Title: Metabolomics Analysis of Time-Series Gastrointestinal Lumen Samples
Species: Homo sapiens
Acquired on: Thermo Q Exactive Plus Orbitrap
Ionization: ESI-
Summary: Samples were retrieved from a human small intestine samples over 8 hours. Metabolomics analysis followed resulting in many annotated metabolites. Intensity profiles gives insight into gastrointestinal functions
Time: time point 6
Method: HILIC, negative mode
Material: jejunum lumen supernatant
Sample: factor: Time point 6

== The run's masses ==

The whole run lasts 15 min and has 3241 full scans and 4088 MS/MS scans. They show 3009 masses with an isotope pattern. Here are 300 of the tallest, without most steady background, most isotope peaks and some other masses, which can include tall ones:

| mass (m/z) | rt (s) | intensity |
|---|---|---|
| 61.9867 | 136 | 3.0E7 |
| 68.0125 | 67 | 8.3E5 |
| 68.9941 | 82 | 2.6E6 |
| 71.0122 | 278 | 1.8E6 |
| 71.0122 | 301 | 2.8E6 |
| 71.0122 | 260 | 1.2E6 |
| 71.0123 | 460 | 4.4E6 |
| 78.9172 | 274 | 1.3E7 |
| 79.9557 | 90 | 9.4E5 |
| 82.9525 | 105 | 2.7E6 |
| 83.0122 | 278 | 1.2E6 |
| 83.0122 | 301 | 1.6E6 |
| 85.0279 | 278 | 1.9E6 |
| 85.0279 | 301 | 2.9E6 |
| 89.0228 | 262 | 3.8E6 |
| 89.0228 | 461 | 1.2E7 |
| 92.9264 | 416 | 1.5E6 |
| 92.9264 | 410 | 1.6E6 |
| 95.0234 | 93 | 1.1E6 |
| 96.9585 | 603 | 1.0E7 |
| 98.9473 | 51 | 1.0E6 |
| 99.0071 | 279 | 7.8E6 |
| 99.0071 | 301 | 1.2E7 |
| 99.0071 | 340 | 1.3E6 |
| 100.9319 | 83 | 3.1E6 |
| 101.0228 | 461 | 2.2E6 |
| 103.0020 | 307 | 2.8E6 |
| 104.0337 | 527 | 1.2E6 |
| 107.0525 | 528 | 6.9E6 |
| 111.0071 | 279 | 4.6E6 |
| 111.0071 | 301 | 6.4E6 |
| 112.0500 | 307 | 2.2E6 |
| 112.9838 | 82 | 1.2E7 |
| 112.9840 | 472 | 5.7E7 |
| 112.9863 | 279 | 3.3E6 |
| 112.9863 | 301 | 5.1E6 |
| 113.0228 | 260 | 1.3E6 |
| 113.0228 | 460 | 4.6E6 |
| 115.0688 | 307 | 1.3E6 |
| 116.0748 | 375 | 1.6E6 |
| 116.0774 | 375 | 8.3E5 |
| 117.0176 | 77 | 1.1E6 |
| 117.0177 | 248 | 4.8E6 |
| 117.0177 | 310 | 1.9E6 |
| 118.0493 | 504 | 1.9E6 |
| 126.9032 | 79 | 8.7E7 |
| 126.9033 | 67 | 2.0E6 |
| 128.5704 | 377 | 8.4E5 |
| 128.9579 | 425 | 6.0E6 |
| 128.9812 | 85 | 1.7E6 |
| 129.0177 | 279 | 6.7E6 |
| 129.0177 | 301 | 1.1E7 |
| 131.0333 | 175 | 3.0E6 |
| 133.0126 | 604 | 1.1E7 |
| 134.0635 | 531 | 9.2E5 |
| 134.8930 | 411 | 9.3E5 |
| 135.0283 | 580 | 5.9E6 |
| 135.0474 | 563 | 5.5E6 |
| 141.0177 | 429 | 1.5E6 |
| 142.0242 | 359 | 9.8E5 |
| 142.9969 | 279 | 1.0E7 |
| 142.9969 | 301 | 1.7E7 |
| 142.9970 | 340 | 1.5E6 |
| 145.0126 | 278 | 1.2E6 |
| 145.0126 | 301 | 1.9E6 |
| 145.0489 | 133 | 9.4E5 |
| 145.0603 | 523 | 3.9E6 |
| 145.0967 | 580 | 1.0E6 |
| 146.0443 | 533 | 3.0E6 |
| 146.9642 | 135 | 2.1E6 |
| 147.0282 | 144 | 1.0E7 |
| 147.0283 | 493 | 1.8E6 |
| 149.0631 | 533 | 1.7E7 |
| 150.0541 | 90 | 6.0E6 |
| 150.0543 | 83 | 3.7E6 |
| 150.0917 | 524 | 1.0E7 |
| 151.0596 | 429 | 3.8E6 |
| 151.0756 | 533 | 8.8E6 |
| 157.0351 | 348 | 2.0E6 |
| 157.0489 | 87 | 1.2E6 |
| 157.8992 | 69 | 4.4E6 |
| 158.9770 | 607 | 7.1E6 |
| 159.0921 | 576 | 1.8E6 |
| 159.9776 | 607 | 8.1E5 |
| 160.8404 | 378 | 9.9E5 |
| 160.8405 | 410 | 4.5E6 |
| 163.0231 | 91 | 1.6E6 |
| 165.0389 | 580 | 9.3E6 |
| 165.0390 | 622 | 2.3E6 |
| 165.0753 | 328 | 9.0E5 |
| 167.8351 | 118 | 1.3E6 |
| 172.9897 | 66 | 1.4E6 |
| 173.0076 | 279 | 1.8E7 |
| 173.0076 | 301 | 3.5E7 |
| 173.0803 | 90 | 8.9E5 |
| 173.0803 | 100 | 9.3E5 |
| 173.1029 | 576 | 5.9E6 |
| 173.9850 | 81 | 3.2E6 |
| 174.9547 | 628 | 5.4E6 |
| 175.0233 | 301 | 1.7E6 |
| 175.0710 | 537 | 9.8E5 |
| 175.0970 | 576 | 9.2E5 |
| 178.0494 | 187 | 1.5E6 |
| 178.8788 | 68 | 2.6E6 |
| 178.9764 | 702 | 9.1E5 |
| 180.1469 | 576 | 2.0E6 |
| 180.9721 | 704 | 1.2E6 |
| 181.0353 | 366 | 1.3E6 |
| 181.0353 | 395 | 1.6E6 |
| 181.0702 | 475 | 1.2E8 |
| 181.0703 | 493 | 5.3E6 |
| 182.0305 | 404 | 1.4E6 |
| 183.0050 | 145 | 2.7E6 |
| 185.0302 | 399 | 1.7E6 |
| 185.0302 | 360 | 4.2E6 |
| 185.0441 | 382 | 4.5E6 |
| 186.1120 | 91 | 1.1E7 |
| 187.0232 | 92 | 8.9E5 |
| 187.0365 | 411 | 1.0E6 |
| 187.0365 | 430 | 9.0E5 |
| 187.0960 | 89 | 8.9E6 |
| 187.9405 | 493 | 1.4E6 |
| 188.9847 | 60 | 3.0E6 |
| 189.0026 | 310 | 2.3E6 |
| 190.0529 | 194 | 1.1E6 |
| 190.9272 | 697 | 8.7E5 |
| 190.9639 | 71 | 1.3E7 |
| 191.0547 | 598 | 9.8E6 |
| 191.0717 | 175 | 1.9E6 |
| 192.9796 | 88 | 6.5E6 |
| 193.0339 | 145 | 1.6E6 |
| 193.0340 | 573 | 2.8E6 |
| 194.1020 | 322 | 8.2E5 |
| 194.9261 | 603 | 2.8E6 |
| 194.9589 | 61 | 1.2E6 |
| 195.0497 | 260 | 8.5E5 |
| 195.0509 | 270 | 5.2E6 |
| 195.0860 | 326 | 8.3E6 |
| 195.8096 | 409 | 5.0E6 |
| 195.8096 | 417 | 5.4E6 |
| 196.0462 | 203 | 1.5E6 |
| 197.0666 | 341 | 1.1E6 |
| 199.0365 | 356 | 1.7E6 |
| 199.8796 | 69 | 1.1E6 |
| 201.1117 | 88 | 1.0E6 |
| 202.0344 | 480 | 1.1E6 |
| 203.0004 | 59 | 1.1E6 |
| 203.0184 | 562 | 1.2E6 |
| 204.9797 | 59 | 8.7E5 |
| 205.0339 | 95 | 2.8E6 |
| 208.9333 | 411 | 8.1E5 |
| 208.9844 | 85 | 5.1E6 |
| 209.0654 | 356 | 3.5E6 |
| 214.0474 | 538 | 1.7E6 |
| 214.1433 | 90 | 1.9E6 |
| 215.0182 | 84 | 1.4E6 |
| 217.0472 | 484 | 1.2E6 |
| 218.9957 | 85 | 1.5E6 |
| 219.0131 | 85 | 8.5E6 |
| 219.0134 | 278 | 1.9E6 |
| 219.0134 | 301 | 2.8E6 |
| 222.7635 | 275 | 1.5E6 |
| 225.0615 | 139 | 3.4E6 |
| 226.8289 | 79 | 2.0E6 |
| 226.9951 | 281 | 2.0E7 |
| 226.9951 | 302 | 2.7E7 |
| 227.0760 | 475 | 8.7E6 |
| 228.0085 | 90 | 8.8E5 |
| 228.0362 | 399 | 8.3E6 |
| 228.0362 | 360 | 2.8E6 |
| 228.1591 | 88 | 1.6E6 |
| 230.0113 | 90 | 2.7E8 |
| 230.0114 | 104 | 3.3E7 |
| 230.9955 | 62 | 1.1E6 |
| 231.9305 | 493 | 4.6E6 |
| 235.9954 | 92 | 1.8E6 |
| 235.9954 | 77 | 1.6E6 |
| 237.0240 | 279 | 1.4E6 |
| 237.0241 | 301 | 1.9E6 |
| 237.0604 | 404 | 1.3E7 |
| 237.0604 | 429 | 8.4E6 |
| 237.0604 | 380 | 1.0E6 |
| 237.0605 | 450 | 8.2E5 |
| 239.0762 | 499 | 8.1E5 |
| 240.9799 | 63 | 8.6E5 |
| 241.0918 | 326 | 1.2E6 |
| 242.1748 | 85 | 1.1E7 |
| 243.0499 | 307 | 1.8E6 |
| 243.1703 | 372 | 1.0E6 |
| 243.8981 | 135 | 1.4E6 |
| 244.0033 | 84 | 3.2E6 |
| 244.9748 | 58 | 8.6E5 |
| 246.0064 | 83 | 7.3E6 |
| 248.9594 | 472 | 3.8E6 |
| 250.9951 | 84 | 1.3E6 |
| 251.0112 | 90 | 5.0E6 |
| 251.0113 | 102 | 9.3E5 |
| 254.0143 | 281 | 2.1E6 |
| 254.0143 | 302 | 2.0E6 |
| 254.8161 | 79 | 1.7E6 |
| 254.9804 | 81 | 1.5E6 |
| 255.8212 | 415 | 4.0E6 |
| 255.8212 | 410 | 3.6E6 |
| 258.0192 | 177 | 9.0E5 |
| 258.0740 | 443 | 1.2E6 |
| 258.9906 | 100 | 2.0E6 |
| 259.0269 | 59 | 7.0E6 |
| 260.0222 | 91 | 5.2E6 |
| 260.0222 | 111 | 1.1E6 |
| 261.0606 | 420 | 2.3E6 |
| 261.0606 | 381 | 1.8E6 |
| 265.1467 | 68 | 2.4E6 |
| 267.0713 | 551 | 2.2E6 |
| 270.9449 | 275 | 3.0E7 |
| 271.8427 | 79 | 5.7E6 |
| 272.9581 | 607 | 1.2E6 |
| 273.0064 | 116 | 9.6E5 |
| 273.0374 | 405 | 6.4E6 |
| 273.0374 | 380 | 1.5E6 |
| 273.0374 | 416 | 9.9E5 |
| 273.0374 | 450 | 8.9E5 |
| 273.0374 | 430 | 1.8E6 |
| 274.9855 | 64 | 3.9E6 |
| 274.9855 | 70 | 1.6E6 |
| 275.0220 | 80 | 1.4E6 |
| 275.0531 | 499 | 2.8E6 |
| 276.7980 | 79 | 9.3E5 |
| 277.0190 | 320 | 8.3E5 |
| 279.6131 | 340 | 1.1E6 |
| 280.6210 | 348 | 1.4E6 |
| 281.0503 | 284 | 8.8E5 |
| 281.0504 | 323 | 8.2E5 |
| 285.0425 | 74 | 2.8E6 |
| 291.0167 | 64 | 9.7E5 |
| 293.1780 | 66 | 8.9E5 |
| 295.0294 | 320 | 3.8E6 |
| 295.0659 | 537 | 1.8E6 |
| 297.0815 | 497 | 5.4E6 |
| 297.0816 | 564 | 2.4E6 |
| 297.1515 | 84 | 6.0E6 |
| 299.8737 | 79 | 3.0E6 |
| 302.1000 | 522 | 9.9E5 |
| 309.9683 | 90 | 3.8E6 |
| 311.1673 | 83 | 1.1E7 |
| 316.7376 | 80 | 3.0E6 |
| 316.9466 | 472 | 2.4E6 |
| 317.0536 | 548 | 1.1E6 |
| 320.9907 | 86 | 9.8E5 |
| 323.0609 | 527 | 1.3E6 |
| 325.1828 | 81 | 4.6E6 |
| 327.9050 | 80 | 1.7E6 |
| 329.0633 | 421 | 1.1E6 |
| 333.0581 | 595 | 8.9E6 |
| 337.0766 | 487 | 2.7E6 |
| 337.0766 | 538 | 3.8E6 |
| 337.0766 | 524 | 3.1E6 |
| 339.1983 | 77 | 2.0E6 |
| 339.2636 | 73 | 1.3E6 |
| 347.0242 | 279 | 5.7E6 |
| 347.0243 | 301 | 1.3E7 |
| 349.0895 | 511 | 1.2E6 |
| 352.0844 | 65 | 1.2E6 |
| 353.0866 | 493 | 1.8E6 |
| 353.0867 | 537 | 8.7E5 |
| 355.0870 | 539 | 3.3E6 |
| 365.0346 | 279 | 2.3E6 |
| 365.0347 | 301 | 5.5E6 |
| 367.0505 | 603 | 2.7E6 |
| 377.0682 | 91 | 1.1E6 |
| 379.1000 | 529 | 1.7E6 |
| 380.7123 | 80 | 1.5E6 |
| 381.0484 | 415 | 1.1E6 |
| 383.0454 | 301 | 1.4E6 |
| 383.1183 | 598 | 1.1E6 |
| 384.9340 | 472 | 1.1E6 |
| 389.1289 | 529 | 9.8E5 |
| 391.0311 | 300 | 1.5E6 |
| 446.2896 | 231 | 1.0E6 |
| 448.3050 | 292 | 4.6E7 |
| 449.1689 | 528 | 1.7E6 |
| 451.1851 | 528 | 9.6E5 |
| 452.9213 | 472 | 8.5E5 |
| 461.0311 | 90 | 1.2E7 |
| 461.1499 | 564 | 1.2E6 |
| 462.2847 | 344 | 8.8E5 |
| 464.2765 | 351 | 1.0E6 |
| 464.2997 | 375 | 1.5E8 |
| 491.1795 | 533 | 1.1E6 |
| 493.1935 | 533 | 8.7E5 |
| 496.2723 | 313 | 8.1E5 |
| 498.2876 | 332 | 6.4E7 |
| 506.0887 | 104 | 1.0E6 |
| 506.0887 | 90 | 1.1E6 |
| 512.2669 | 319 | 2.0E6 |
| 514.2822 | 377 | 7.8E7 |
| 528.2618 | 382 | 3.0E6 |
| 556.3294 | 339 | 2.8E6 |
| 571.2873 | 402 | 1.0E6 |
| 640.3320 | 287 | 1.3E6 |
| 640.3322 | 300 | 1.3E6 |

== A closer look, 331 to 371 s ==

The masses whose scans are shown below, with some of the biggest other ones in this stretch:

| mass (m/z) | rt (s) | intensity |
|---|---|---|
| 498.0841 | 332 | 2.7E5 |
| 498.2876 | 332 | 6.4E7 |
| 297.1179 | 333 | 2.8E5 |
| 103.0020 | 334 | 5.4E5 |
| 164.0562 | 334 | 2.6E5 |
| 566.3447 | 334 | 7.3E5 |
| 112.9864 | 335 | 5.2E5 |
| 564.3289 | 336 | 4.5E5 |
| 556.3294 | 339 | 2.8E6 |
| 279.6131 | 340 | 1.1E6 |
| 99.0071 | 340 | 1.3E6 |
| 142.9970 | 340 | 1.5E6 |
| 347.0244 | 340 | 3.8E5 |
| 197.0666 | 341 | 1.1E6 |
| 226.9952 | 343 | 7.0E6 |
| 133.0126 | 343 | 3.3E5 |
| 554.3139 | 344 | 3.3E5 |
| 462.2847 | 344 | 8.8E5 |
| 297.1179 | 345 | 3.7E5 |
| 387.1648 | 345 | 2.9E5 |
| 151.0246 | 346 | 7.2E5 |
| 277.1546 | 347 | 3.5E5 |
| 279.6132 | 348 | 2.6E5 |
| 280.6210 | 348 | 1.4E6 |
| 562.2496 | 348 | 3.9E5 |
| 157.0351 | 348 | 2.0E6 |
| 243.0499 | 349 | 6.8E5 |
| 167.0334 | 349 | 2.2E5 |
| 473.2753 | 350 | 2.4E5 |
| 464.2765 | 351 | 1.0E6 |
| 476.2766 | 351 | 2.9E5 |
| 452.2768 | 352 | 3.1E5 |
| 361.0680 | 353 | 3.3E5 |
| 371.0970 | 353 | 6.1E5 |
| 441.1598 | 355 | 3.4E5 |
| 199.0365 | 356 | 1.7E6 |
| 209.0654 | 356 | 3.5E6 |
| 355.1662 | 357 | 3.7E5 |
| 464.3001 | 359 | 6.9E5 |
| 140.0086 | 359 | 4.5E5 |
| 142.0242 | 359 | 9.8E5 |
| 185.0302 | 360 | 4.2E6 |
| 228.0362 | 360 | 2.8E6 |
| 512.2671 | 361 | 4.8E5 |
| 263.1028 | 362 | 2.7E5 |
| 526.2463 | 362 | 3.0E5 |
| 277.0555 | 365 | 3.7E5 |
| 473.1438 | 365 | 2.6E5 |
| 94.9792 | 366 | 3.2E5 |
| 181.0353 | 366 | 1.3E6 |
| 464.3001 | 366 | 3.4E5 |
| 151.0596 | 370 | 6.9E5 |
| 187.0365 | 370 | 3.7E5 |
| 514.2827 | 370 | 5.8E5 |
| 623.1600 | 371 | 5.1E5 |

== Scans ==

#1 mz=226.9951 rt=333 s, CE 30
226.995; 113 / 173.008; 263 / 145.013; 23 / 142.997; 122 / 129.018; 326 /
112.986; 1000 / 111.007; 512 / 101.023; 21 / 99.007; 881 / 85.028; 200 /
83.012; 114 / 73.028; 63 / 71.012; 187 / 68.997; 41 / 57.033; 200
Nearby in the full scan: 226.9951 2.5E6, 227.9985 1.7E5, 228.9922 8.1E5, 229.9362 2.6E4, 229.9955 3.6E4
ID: Likely formula C6H9ClO7 ([M-H]-, ion C6H8ClO7-). (p = 0.81).
Ranked candidates: O=C1OC(C(O)CO)C2(O)OC12O as [M+Cl]- (0.08); 5-[(1S)-1,2-dihydroxyethyl]-4-hydroperoxyoxolane-2,3-dione, O=C1OC(C(O)CO)C(OO)C1=O as [M+Cl]- (0.07); 5-[(1S)-1,2-dihydroxyethyl]-3,3-dihydroxyoxolane-2,4-dione, O=C1OC(C(O)CO)C(=O)C1(O)O as [M+Cl]- (0.06); O=C(O)C(O)C(O)C(Cl)C(O)C(=O)O as [M-H]- (in silico) (0.04); not listed (0.75)
Peak assignments: 57.033 C3H5O- (loss of C3H3ClO6); 68.997 C3HO2- (loss of C3H7ClO5); 71.012 C3H3O2- (loss of C3H5ClO5); 73.028 C3H5O2- (loss of C3H3ClO5); 83.012 C4H3O2- (loss of C2H5ClO5); 85.028 C4H5O2- (loss of C2H3ClO5); 99.007 C4H3O3- (loss of C2H5ClO4); 111.007 C5H3O3-; 112.986 C4HO4-; 129.018 C5H5O4- (loss of CH3ClO3); 142.997 C5H3O5-; 173.008 C6H5O6-; 226.995 C6H8ClO7- (precursor)

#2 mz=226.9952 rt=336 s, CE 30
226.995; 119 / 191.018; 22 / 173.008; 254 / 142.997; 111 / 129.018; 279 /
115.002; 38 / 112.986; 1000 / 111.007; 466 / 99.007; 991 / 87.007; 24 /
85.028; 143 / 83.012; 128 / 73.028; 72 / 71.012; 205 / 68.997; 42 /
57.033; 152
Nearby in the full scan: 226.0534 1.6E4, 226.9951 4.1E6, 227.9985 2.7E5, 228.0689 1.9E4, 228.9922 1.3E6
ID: Likely formula C6H9ClO7 ([M-H]-, ion C6H8ClO7-). (p = 0.81).
Ranked candidates: O=C1OC(C(O)CO)C2(O)OC12O as [M+Cl]- (0.08); 5-[(1S)-1,2-dihydroxyethyl]-4-hydroperoxyoxolane-2,3-dione, O=C1OC(C(O)CO)C(OO)C1=O as [M+Cl]- (0.07); 5-[(1S)-1,2-dihydroxyethyl]-3,3-dihydroxyoxolane-2,4-dione, O=C1OC(C(O)CO)C(=O)C1(O)O as [M+Cl]- (0.06); O=C(O)C(O)C(O)C(Cl)C(O)C(=O)O as [M-H]- (in silico) (0.04); not listed (0.75)
Peak assignments: 57.033 C3H5O- (loss of C3H3ClO6); 68.997 C3HO2- (loss of C3H7ClO5); 71.012 C3H3O2- (loss of C3H5ClO5); 73.028 C3H5O2- (loss of C3H3ClO5); 83.012 C4H3O2- (loss of C2H5ClO5); 85.028 C4H5O2- (loss of C2H3ClO5); 99.007 C4H3O3- (loss of C2H5ClO4); 111.007 C5H3O3-; 112.986 C4HO4-; 129.018 C5H5O4- (loss of CH3ClO3); 142.997 C5H3O5-; 173.008 C6H5O6-; 226.995 C6H8ClO7- (precursor)

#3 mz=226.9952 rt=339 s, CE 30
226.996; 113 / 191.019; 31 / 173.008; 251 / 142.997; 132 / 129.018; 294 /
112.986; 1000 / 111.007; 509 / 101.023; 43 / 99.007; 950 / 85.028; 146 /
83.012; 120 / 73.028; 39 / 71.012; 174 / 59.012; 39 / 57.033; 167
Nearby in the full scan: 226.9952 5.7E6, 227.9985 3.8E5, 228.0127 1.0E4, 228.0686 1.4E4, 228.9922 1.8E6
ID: Likely formula C6H9ClO7 ([M-H]-, ion C6H8ClO7-). (p = 0.81).
Ranked candidates: O=C1OC(C(O)CO)C2(O)OC12O as [M+Cl]- (0.08); 5-[(1S)-1,2-dihydroxyethyl]-4-hydroperoxyoxolane-2,3-dione, O=C1OC(C(O)CO)C(OO)C1=O as [M+Cl]- (0.07); 5-[(1S)-1,2-dihydroxyethyl]-3,3-dihydroxyoxolane-2,4-dione, O=C1OC(C(O)CO)C(=O)C1(O)O as [M+Cl]- (0.06); O=C(O)C(O)C(O)C(Cl)C(O)C(=O)O as [M-H]- (in silico) (0.04); not listed (0.75)
Peak assignments: 57.033 C3H5O- (loss of C3H3ClO6); 71.012 C3H3O2- (loss of C3H5ClO5); 83.012 C4H3O2- (loss of C2H5ClO5); 85.028 C4H5O2- (loss of C2H3ClO5); 99.007 C4H3O3- (loss of C2H5ClO4); 101.023 C4H5O3- (loss of C2H3ClO4); 111.007 C5H3O3-; 112.986 C4HO4-; 129.018 C5H5O4- (loss of CH3ClO3); 142.997 C5H3O5-; 173.008 C6H5O6-; 226.996 C6H8ClO7- (precursor)

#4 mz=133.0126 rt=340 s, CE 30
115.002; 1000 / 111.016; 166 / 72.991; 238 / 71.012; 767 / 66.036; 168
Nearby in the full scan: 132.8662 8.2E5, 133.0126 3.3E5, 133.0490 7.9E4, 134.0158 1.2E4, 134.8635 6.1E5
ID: The ion is C4H5O5-. (p = 0.92).
Peak assignments: 71.012 C3H3O2- (loss of CH2O3); 72.991 C2HO3- (loss of C2H4O2); 115.002 C4H3O4- (loss of H2O)

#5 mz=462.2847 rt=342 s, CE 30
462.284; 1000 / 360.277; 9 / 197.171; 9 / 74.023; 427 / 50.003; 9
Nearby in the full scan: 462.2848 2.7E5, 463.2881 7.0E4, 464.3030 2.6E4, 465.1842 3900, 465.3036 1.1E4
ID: Tentative composition C26H40NO6-. (p = 0.64).
Peak assignments: 74.023 C2H4NO2-; 462.284 C26H40NO6- (precursor)

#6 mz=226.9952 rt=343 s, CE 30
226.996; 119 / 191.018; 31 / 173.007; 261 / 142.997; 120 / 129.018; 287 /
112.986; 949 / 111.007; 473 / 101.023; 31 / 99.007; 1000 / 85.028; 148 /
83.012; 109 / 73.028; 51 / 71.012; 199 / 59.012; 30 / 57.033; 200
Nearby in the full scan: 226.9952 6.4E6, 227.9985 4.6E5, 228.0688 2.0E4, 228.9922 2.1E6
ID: Likely formula C6H9ClO7 ([M-H]-, ion C6H8ClO7-). (p = 0.81).
Ranked candidates: O=C1OC(C(O)CO)C2(O)OC12O as [M+Cl]- (0.08); 5-[(1S)-1,2-dihydroxyethyl]-4-hydroperoxyoxolane-2,3-dione, O=C1OC(C(O)CO)C(OO)C1=O as [M+Cl]- (0.07); 5-[(1S)-1,2-dihydroxyethyl]-3,3-dihydroxyoxolane-2,4-dione, O=C1OC(C(O)CO)C(=O)C1(O)O as [M+Cl]- (0.06); O=C(O)C(O)C(O)C(Cl)C(O)C(=O)O as [M-H]- (in silico) (0.04); not listed (0.75)
Peak assignments: 57.033 C3H5O- (loss of C3H3ClO6); 71.012 C3H3O2- (loss of C3H5ClO5); 73.028 C3H5O2- (loss of C3H3ClO5); 83.012 C4H3O2- (loss of C2H5ClO5); 85.028 C4H5O2- (loss of C2H3ClO5); 99.007 C4H3O3- (loss of C2H5ClO4); 111.007 C5H3O3-; 112.986 C4HO4-; 129.018 C5H5O4- (loss of CH3ClO3); 142.997 C5H3O5-; 173.007 C6H5O6-; 226.996 C6H8ClO7- (precursor)

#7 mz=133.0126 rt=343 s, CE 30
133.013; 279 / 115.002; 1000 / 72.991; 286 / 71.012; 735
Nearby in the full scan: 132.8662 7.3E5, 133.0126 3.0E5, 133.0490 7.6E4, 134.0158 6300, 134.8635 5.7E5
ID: The ion is C4H5O5-. (p = 1.00). Class: Hydroxy acids and derivatives.
Peak assignments: 71.012 C3H3O2- (loss of CH2O3); 72.991 C2HO3- (loss of C2H4O2); 115.002 C4H3O4- (loss of H2O); 133.013 C4H5O5- (precursor)

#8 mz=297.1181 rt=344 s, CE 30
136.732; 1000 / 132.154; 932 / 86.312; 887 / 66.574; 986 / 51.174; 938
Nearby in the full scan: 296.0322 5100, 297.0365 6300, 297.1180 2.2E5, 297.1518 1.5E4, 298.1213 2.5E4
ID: Tentative composition C11H21O9-. This scan alone may not settle the call. Much of the strong signal is not assigned to this ion.

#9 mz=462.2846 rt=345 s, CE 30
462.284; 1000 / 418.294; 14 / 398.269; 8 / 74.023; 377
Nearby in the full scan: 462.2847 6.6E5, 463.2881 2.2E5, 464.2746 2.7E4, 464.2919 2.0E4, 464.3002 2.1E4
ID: Likely formula C26H41NO6 ([M-H]-, ion C26H40NO6-). (p = 0.96). Class: Steroids and steroid derivatives.
Peak assignments: 74.023 C2H4NO2-; 462.284 C26H40NO6- (precursor)

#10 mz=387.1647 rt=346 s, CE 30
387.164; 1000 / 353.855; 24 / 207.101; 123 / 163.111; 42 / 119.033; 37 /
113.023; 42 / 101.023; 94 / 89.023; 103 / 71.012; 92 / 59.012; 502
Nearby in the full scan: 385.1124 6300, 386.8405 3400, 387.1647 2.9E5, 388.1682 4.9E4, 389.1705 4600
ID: Likely formula C18H28O9 ([M-H]-, ion C18H27O9-). (p = 0.99). Class: Fatty Acyls.
Peak assignments: 59.012 C2H3O2-; 71.012 C3H3O2-; 89.023 C3H5O3-; 101.023 C4H5O3-; 113.023 C5H5O3-; 119.033 C4H7O4-; 163.111 C11H15O-; 207.101 C12H15O3- (loss of C6H12O6); 387.164 C18H27O9- (precursor)

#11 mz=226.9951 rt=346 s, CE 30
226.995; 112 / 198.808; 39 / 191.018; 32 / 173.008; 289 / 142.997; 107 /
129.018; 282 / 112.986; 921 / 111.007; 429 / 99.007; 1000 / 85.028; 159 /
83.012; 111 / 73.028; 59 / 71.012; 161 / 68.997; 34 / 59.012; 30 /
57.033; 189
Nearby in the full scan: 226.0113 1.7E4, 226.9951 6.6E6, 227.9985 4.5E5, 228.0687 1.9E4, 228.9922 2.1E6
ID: Likely formula C6H9ClO7 ([M-H]-, ion C6H8ClO7-). (p = 0.81).
Ranked candidates: O=C1OC(C(O)CO)C2(O)OC12O as [M+Cl]- (0.08); 5-[(1S)-1,2-dihydroxyethyl]-4-hydroperoxyoxolane-2,3-dione, O=C1OC(C(O)CO)C(OO)C1=O as [M+Cl]- (0.07); 5-[(1S)-1,2-dihydroxyethyl]-3,3-dihydroxyoxolane-2,4-dione, O=C1OC(C(O)CO)C(=O)C1(O)O as [M+Cl]- (0.06); O=C(O)C(O)C(O)C(Cl)C(O)C(=O)O as [M-H]- (in silico) (0.04); not listed (0.75)
Peak assignments: 57.033 C3H5O- (loss of C3H3ClO6); 71.012 C3H3O2- (loss of C3H5ClO5); 73.028 C3H5O2- (loss of C3H3ClO5); 83.012 C4H3O2- (loss of C2H5ClO5); 85.028 C4H5O2- (loss of C2H3ClO5); 99.007 C4H3O3- (loss of C2H5ClO4); 111.007 C5H3O3-; 112.986 C4HO4-; 129.018 C5H5O4- (loss of CH3ClO3); 142.997 C5H3O5-; 173.008 C6H5O6-; 226.995 C6H8ClO7- (precursor)

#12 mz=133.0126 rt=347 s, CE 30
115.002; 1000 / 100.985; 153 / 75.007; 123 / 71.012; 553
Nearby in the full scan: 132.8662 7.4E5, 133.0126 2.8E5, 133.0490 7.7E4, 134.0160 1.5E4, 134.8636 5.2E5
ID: The ion is C4H5O5-. (p = 0.92).
Peak assignments: 71.012 C3H3O2- (loss of CH2O3); 75.007 C2H3O3- (loss of C2H2O2); 115.002 C4H3O4- (loss of H2O)

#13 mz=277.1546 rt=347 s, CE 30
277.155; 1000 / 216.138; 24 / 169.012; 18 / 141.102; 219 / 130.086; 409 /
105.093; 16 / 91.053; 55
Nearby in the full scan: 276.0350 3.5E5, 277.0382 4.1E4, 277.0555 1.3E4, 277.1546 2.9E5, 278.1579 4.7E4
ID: [M-H]- of C15H22N2O3; a weak lead is H-Phe-Leu-OH, CC(C)CC(NC(=O)C(N)Cc1ccccc1)C(=O)O or something close to it. (p = 0.68). Class: Carboxylic acids and derivatives.
Ranked candidates for C15H22N2O3 [M-H]-: H-Phe-Leu-OH, CC(C)CC(NC(=O)C(N)Cc1ccccc1)C(=O)O (0.18); Phenylalanylisoleucine, CCC(C)C(NC(=O)C(N)Cc1ccccc1)C(=O)O (0.12); not listed (0.70)
Peak assignments: 91.053 C7H7- (loss of C8H14N2O3); 130.086 C6H12NO2- (loss of C9H9NO); 141.102 C7H13N2O- (loss of C8H8O2); 216.138 C14H18NO- (loss of CH3NO2); 277.155 C15H21N2O3- (precursor)

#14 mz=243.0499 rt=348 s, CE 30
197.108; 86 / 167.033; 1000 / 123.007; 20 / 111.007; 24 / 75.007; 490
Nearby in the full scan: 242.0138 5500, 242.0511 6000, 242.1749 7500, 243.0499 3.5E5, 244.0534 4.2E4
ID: The ion is C10H11O7-. (p = 0.99).
Peak assignments: 75.007 C2H3O3- (loss of C8H8O4); 167.033 C8H7O4- (loss of C2H4O3)

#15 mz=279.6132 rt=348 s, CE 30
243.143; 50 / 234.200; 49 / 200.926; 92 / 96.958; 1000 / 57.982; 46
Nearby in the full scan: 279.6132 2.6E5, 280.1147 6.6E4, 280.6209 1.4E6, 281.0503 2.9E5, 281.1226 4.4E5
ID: Likely inorganic or metal-containing ion. (p = 0.65)

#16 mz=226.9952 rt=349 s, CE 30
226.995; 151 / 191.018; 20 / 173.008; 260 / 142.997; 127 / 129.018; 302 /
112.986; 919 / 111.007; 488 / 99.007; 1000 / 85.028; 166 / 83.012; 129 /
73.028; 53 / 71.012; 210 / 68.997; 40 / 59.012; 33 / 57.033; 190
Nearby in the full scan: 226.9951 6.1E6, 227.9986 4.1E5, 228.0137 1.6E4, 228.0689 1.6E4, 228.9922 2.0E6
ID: Likely formula C6H9ClO7 ([M-H]-, ion C6H8ClO7-). (p = 0.81).
Ranked candidates: O=C1OC(C(O)CO)C2(O)OC12O as [M+Cl]- (0.08); 5-[(1S)-1,2-dihydroxyethyl]-4-hydroperoxyoxolane-2,3-dione, O=C1OC(C(O)CO)C(OO)C1=O as [M+Cl]- (0.07); 5-[(1S)-1,2-dihydroxyethyl]-3,3-dihydroxyoxolane-2,4-dione, O=C1OC(C(O)CO)C(=O)C1(O)O as [M+Cl]- (0.06); O=C(O)C(O)C(O)C(Cl)C(O)C(=O)O as [M-H]- (in silico) (0.04); not listed (0.75)
Peak assignments: 57.033 C3H5O- (loss of C3H3ClO6); 68.997 C3HO2- (loss of C3H7ClO5); 71.012 C3H3O2- (loss of C3H5ClO5); 73.028 C3H5O2- (loss of C3H3ClO5); 83.012 C4H3O2- (loss of C2H5ClO5); 85.028 C4H5O2- (loss of C2H3ClO5); 99.007 C4H3O3- (loss of C2H5ClO4); 111.007 C5H3O3-; 112.986 C4HO4-; 129.018 C5H5O4- (loss of CH3ClO3); 142.997 C5H3O5-; 173.008 C6H5O6-; 226.995 C6H8ClO7- (precursor)

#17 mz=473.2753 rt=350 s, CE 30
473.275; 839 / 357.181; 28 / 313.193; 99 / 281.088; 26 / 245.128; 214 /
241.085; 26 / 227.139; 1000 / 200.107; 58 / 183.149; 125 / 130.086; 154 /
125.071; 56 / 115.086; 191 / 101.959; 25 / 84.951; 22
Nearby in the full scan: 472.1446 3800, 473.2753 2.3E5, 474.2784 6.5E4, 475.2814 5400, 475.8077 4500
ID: The ion is C25H37N4O5-. (p = 0.97). Class: Polypeptides.
Peak assignments: 115.086 C5H11N2O-; 125.071 C6H9N2O-; 130.086 C6H12NO2-; 183.149 C10H19N2O-; 200.107 C13H14NO-; 473.275 C25H37N4O5- (precursor)

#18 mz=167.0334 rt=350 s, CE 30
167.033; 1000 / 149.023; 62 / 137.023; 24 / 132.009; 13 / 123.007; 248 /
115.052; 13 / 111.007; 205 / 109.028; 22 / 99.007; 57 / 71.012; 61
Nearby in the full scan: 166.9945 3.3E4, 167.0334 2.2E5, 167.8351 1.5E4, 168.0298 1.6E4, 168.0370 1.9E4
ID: Appears at about the same time as scan 14, which has this ion among its fragments, so it may be a piece broken off in the ion source. Without that clue: The ion is C8H7O4-. (p = 0.93).
Peak assignments: 71.012 C3H3O2- (loss of C5H4O2); 99.007 C4H3O3- (loss of C4H4O); 109.028 C6H5O2- (loss of C2H2O2); 111.007 C5H3O3- (loss of C3H4O); 137.023 C7H5O3- (loss of CH2O); 149.023 C8H5O3- (loss of H2O); 167.033 C8H7O4- (precursor)

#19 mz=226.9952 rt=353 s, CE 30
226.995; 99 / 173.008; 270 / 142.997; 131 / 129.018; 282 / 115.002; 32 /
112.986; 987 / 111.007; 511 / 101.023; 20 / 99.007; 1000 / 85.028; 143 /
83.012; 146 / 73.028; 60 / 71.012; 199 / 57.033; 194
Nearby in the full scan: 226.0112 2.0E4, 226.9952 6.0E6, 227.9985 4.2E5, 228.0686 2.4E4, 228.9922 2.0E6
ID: Likely formula C6H9ClO7 ([M-H]-, ion C6H8ClO7-). (p = 0.81).
Ranked candidates: O=C1OC(C(O)CO)C2(O)OC12O as [M+Cl]- (0.08); 5-[(1S)-1,2-dihydroxyethyl]-4-hydroperoxyoxolane-2,3-dione, O=C1OC(C(O)CO)C(OO)C1=O as [M+Cl]- (0.07); 5-[(1S)-1,2-dihydroxyethyl]-3,3-dihydroxyoxolane-2,4-dione, O=C1OC(C(O)CO)C(=O)C1(O)O as [M+Cl]- (0.06); O=C(O)C(O)C(O)C(Cl)C(O)C(=O)O as [M-H]- (in silico) (0.04); not listed (0.75)
Peak assignments: 57.033 C3H5O- (loss of C3H3ClO6); 71.012 C3H3O2- (loss of C3H5ClO5); 73.028 C3H5O2- (loss of C3H3ClO5); 83.012 C4H3O2- (loss of C2H5ClO5); 85.028 C4H5O2- (loss of C2H3ClO5); 99.007 C4H3O3- (loss of C2H5ClO4); 111.007 C5H3O3-; 112.986 C4HO4-; 129.018 C5H5O4- (loss of CH3ClO3); 142.997 C5H3O5-; 173.008 C6H5O6-; 226.995 C6H8ClO7- (precursor)

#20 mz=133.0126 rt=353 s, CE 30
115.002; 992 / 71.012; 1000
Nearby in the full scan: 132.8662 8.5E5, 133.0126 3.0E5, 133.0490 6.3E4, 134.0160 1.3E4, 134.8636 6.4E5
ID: The ion is C4H5O5-. (p = 0.92) The spectrum may be mixed.
Peak assignments: 71.012 C3H3O2- (loss of CH2O3); 115.002 C4H3O4- (loss of H2O)

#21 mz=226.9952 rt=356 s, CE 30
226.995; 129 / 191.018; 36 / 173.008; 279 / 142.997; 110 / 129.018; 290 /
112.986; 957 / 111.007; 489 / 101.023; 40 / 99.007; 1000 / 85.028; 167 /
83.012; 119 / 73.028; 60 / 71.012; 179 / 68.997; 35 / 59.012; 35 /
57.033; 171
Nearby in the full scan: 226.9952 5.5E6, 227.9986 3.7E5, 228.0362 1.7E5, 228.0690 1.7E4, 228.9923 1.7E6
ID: Likely formula C6H9ClO7 ([M-H]-, ion C6H8ClO7-). (p = 0.81).
Ranked candidates: O=C1OC(C(O)CO)C2(O)OC12O as [M+Cl]- (0.08); 5-[(1S)-1,2-dihydroxyethyl]-4-hydroperoxyoxolane-2,3-dione, O=C1OC(C(O)CO)C(OO)C1=O as [M+Cl]- (0.07); 5-[(1S)-1,2-dihydroxyethyl]-3,3-dihydroxyoxolane-2,4-dione, O=C1OC(C(O)CO)C(=O)C1(O)O as [M+Cl]- (0.06); O=C(O)C(O)C(O)C(Cl)C(O)C(=O)O as [M-H]- (in silico) (0.04); not listed (0.75)
Peak assignments: 57.033 C3H5O- (loss of C3H3ClO6); 71.012 C3H3O2- (loss of C3H5ClO5); 73.028 C3H5O2- (loss of C3H3ClO5); 83.012 C4H3O2- (loss of C2H5ClO5); 85.028 C4H5O2- (loss of C2H3ClO5); 99.007 C4H3O3- (loss of C2H5ClO4); 111.007 C5H3O3-; 112.986 C4HO4-; 129.018 C5H5O4- (loss of CH3ClO3); 142.997 C5H3O5-; 173.008 C6H5O6-; 226.995 C6H8ClO7- (precursor)

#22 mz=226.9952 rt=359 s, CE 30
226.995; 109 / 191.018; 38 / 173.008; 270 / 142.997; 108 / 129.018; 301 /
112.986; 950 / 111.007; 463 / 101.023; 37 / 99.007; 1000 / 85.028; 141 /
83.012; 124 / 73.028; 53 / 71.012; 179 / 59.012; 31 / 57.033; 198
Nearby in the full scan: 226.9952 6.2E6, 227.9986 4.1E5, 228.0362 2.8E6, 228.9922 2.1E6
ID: Likely formula C6H9ClO7 ([M-H]-, ion C6H8ClO7-). (p = 0.81).
Ranked candidates: O=C1OC(C(O)CO)C2(O)OC12O as [M+Cl]- (0.08); 5-[(1S)-1,2-dihydroxyethyl]-4-hydroperoxyoxolane-2,3-dione, O=C1OC(C(O)CO)C(OO)C1=O as [M+Cl]- (0.07); 5-[(1S)-1,2-dihydroxyethyl]-3,3-dihydroxyoxolane-2,4-dione, O=C1OC(C(O)CO)C(=O)C1(O)O as [M+Cl]- (0.06); O=C(O)C(O)C(O)C(Cl)C(O)C(=O)O as [M-H]- (in silico) (0.04); not listed (0.75)
Peak assignments: 57.033 C3H5O- (loss of C3H3ClO6); 71.012 C3H3O2- (loss of C3H5ClO5); 73.028 C3H5O2- (loss of C3H3ClO5); 83.012 C4H3O2- (loss of C2H5ClO5); 85.028 C4H5O2- (loss of C2H3ClO5); 99.007 C4H3O3- (loss of C2H5ClO4); 111.007 C5H3O3-; 112.986 C4HO4-; 129.018 C5H5O4- (loss of CH3ClO3); 142.997 C5H3O5-; 173.008 C6H5O6-; 226.995 C6H8ClO7- (precursor)

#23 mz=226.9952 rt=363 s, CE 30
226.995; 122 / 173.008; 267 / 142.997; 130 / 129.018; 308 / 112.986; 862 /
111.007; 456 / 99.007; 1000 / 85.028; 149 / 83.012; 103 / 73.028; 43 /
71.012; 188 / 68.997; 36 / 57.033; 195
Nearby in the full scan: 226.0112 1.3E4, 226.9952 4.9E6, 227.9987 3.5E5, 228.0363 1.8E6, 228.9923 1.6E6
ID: Likely formula C6H9ClO7 ([M-H]-, ion C6H8ClO7-). (p = 0.81).
Ranked candidates: O=C1OC(C(O)CO)C2(O)OC12O as [M+Cl]- (0.08); 5-[(1S)-1,2-dihydroxyethyl]-4-hydroperoxyoxolane-2,3-dione, O=C1OC(C(O)CO)C(OO)C1=O as [M+Cl]- (0.07); 5-[(1S)-1,2-dihydroxyethyl]-3,3-dihydroxyoxolane-2,4-dione, O=C1OC(C(O)CO)C(=O)C1(O)O as [M+Cl]- (0.06); O=C(O)C(O)C(O)C(Cl)C(O)C(=O)O as [M-H]- (in silico) (0.04); not listed (0.75)
Peak assignments: 57.033 C3H5O- (loss of C3H3ClO6); 71.012 C3H3O2- (loss of C3H5ClO5); 73.028 C3H5O2- (loss of C3H3ClO5); 83.012 C4H3O2- (loss of C2H5ClO5); 85.028 C4H5O2- (loss of C2H3ClO5); 99.007 C4H3O3- (loss of C2H5ClO4); 111.007 C5H3O3-; 112.986 C4HO4-; 129.018 C5H5O4- (loss of CH3ClO3); 142.997 C5H3O5-; 173.008 C6H5O6-; 226.995 C6H8ClO7- (precursor)

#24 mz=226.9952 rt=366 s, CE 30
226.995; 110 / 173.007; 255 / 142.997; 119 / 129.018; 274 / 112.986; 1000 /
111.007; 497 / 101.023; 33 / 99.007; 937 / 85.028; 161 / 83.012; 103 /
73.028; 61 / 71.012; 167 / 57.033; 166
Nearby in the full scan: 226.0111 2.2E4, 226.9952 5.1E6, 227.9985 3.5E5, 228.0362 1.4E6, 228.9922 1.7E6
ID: Likely formula C6H9ClO7 ([M-H]-, ion C6H8ClO7-). (p = 0.81).
Ranked candidates: O=C1OC(C(O)CO)C2(O)OC12O as [M+Cl]- (0.08); 5-[(1S)-1,2-dihydroxyethyl]-4-hydroperoxyoxolane-2,3-dione, O=C1OC(C(O)CO)C(OO)C1=O as [M+Cl]- (0.07); 5-[(1S)-1,2-dihydroxyethyl]-3,3-dihydroxyoxolane-2,4-dione, O=C1OC(C(O)CO)C(=O)C1(O)O as [M+Cl]- (0.06); O=C(O)C(O)C(O)C(Cl)C(O)C(=O)O as [M-H]- (in silico) (0.04); not listed (0.75)
Peak assignments: 57.033 C3H5O- (loss of C3H3ClO6); 71.012 C3H3O2- (loss of C3H5ClO5); 73.028 C3H5O2- (loss of C3H3ClO5); 83.012 C4H3O2- (loss of C2H5ClO5); 85.028 C4H5O2- (loss of C2H3ClO5); 99.007 C4H3O3- (loss of C2H5ClO4); 111.007 C5H3O3-; 112.986 C4HO4-; 129.018 C5H5O4- (loss of CH3ClO3); 142.997 C5H3O5-; 173.007 C6H5O6-; 226.995 C6H8ClO7- (precursor)

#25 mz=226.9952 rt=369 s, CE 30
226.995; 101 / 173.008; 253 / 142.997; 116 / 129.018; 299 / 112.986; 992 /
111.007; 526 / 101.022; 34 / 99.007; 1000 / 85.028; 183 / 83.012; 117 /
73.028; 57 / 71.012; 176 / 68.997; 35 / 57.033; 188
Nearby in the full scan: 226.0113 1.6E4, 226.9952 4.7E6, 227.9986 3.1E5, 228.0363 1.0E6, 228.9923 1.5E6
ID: Likely formula C6H9ClO7 ([M-H]-, ion C6H8ClO7-). (p = 0.81).
Ranked candidates: O=C1OC(C(O)CO)C2(O)OC12O as [M+Cl]- (0.08); 5-[(1S)-1,2-dihydroxyethyl]-4-hydroperoxyoxolane-2,3-dione, O=C1OC(C(O)CO)C(OO)C1=O as [M+Cl]- (0.07); 5-[(1S)-1,2-dihydroxyethyl]-3,3-dihydroxyoxolane-2,4-dione, O=C1OC(C(O)CO)C(=O)C1(O)O as [M+Cl]- (0.06); O=C(O)C(O)C(O)C(Cl)C(O)C(=O)O as [M-H]- (in silico) (0.04); not listed (0.75)
Peak assignments: 57.033 C3H5O- (loss of C3H3ClO6); 71.012 C3H3O2- (loss of C3H5ClO5); 73.028 C3H5O2- (loss of C3H3ClO5); 83.012 C4H3O2- (loss of C2H5ClO5); 85.028 C4H5O2- (loss of C2H3ClO5); 99.007 C4H3O3- (loss of C2H5ClO4); 111.007 C5H3O3-; 112.986 C4HO4-; 129.018 C5H5O4- (loss of CH3ClO3); 142.997 C5H3O5-; 173.008 C6H5O6-; 226.995 C6H8ClO7- (precursor)

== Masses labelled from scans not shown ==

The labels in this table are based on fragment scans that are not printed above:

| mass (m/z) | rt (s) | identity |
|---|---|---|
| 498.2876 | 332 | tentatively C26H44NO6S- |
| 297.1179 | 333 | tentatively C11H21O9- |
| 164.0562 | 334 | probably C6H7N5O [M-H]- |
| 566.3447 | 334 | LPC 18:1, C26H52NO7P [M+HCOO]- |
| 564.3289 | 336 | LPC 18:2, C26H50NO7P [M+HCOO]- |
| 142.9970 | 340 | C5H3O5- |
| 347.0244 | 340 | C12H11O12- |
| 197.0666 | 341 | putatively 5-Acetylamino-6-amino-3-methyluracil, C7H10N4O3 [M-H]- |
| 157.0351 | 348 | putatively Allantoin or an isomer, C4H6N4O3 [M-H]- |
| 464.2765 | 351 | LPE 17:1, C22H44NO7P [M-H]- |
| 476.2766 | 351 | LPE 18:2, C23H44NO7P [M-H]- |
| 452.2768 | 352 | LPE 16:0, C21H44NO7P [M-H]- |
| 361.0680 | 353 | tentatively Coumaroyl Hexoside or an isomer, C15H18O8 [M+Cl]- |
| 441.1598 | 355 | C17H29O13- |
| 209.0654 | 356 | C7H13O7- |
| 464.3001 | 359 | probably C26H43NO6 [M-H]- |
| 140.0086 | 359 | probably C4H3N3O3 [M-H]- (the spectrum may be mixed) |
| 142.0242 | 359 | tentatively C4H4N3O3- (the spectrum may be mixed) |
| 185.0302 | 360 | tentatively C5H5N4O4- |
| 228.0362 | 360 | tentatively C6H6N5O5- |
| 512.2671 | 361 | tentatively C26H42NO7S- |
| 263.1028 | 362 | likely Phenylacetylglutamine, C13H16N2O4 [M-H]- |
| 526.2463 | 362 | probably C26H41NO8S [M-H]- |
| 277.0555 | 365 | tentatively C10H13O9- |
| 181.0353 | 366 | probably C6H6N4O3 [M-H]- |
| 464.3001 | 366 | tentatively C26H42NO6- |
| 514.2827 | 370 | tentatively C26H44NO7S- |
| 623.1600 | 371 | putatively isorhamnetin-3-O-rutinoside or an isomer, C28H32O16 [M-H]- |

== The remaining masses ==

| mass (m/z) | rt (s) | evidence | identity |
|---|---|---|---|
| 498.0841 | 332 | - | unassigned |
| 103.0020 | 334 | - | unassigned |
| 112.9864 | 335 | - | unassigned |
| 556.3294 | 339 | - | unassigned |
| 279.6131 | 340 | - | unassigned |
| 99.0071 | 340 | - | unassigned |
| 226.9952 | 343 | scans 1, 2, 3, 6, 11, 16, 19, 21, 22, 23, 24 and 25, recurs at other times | probably C6H9ClO7 [M-H]- (perhaps background, or a peak's tail) |
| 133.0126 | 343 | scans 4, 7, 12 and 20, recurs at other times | C4H5O5- (perhaps background, or a peak's tail) |
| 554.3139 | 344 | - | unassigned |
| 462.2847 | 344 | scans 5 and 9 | probably C26H41NO6 [M-H]- |
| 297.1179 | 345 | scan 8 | tentatively C11H21O9- (the spectrum may be mixed) |
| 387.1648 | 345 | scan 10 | probably C18H28O9 [M-H]- |
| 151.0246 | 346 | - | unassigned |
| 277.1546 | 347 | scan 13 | tentatively H-Phe-Leu-OH or an isomer, C15H22N2O3 [M-H]- |
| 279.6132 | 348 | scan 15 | probably an inorganic or metal-containing ion |
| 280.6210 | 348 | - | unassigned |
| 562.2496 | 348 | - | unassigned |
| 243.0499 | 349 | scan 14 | C10H11O7- |
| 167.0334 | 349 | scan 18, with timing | C8H7O4-, probably an in-source fragment of the molecule that gives 243.0499 (C10H11O7-) |
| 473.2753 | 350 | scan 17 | C25H37N4O5- |
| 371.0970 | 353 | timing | probably [M+HCOO]- of the molecule that gives 361.0680 (tentatively Coumaroyl Hexoside or an isomer) |
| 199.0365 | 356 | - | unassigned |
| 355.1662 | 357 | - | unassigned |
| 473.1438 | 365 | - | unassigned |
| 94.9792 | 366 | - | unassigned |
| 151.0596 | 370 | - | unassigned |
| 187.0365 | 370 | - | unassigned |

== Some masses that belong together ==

- At 353 s, 2 masses probably come from one molecule, tentatively Coumaroyl Hexoside or an isomer (C15H18O8): 361.0680 [M+Cl]- and 371.0970 [M+HCOO]-.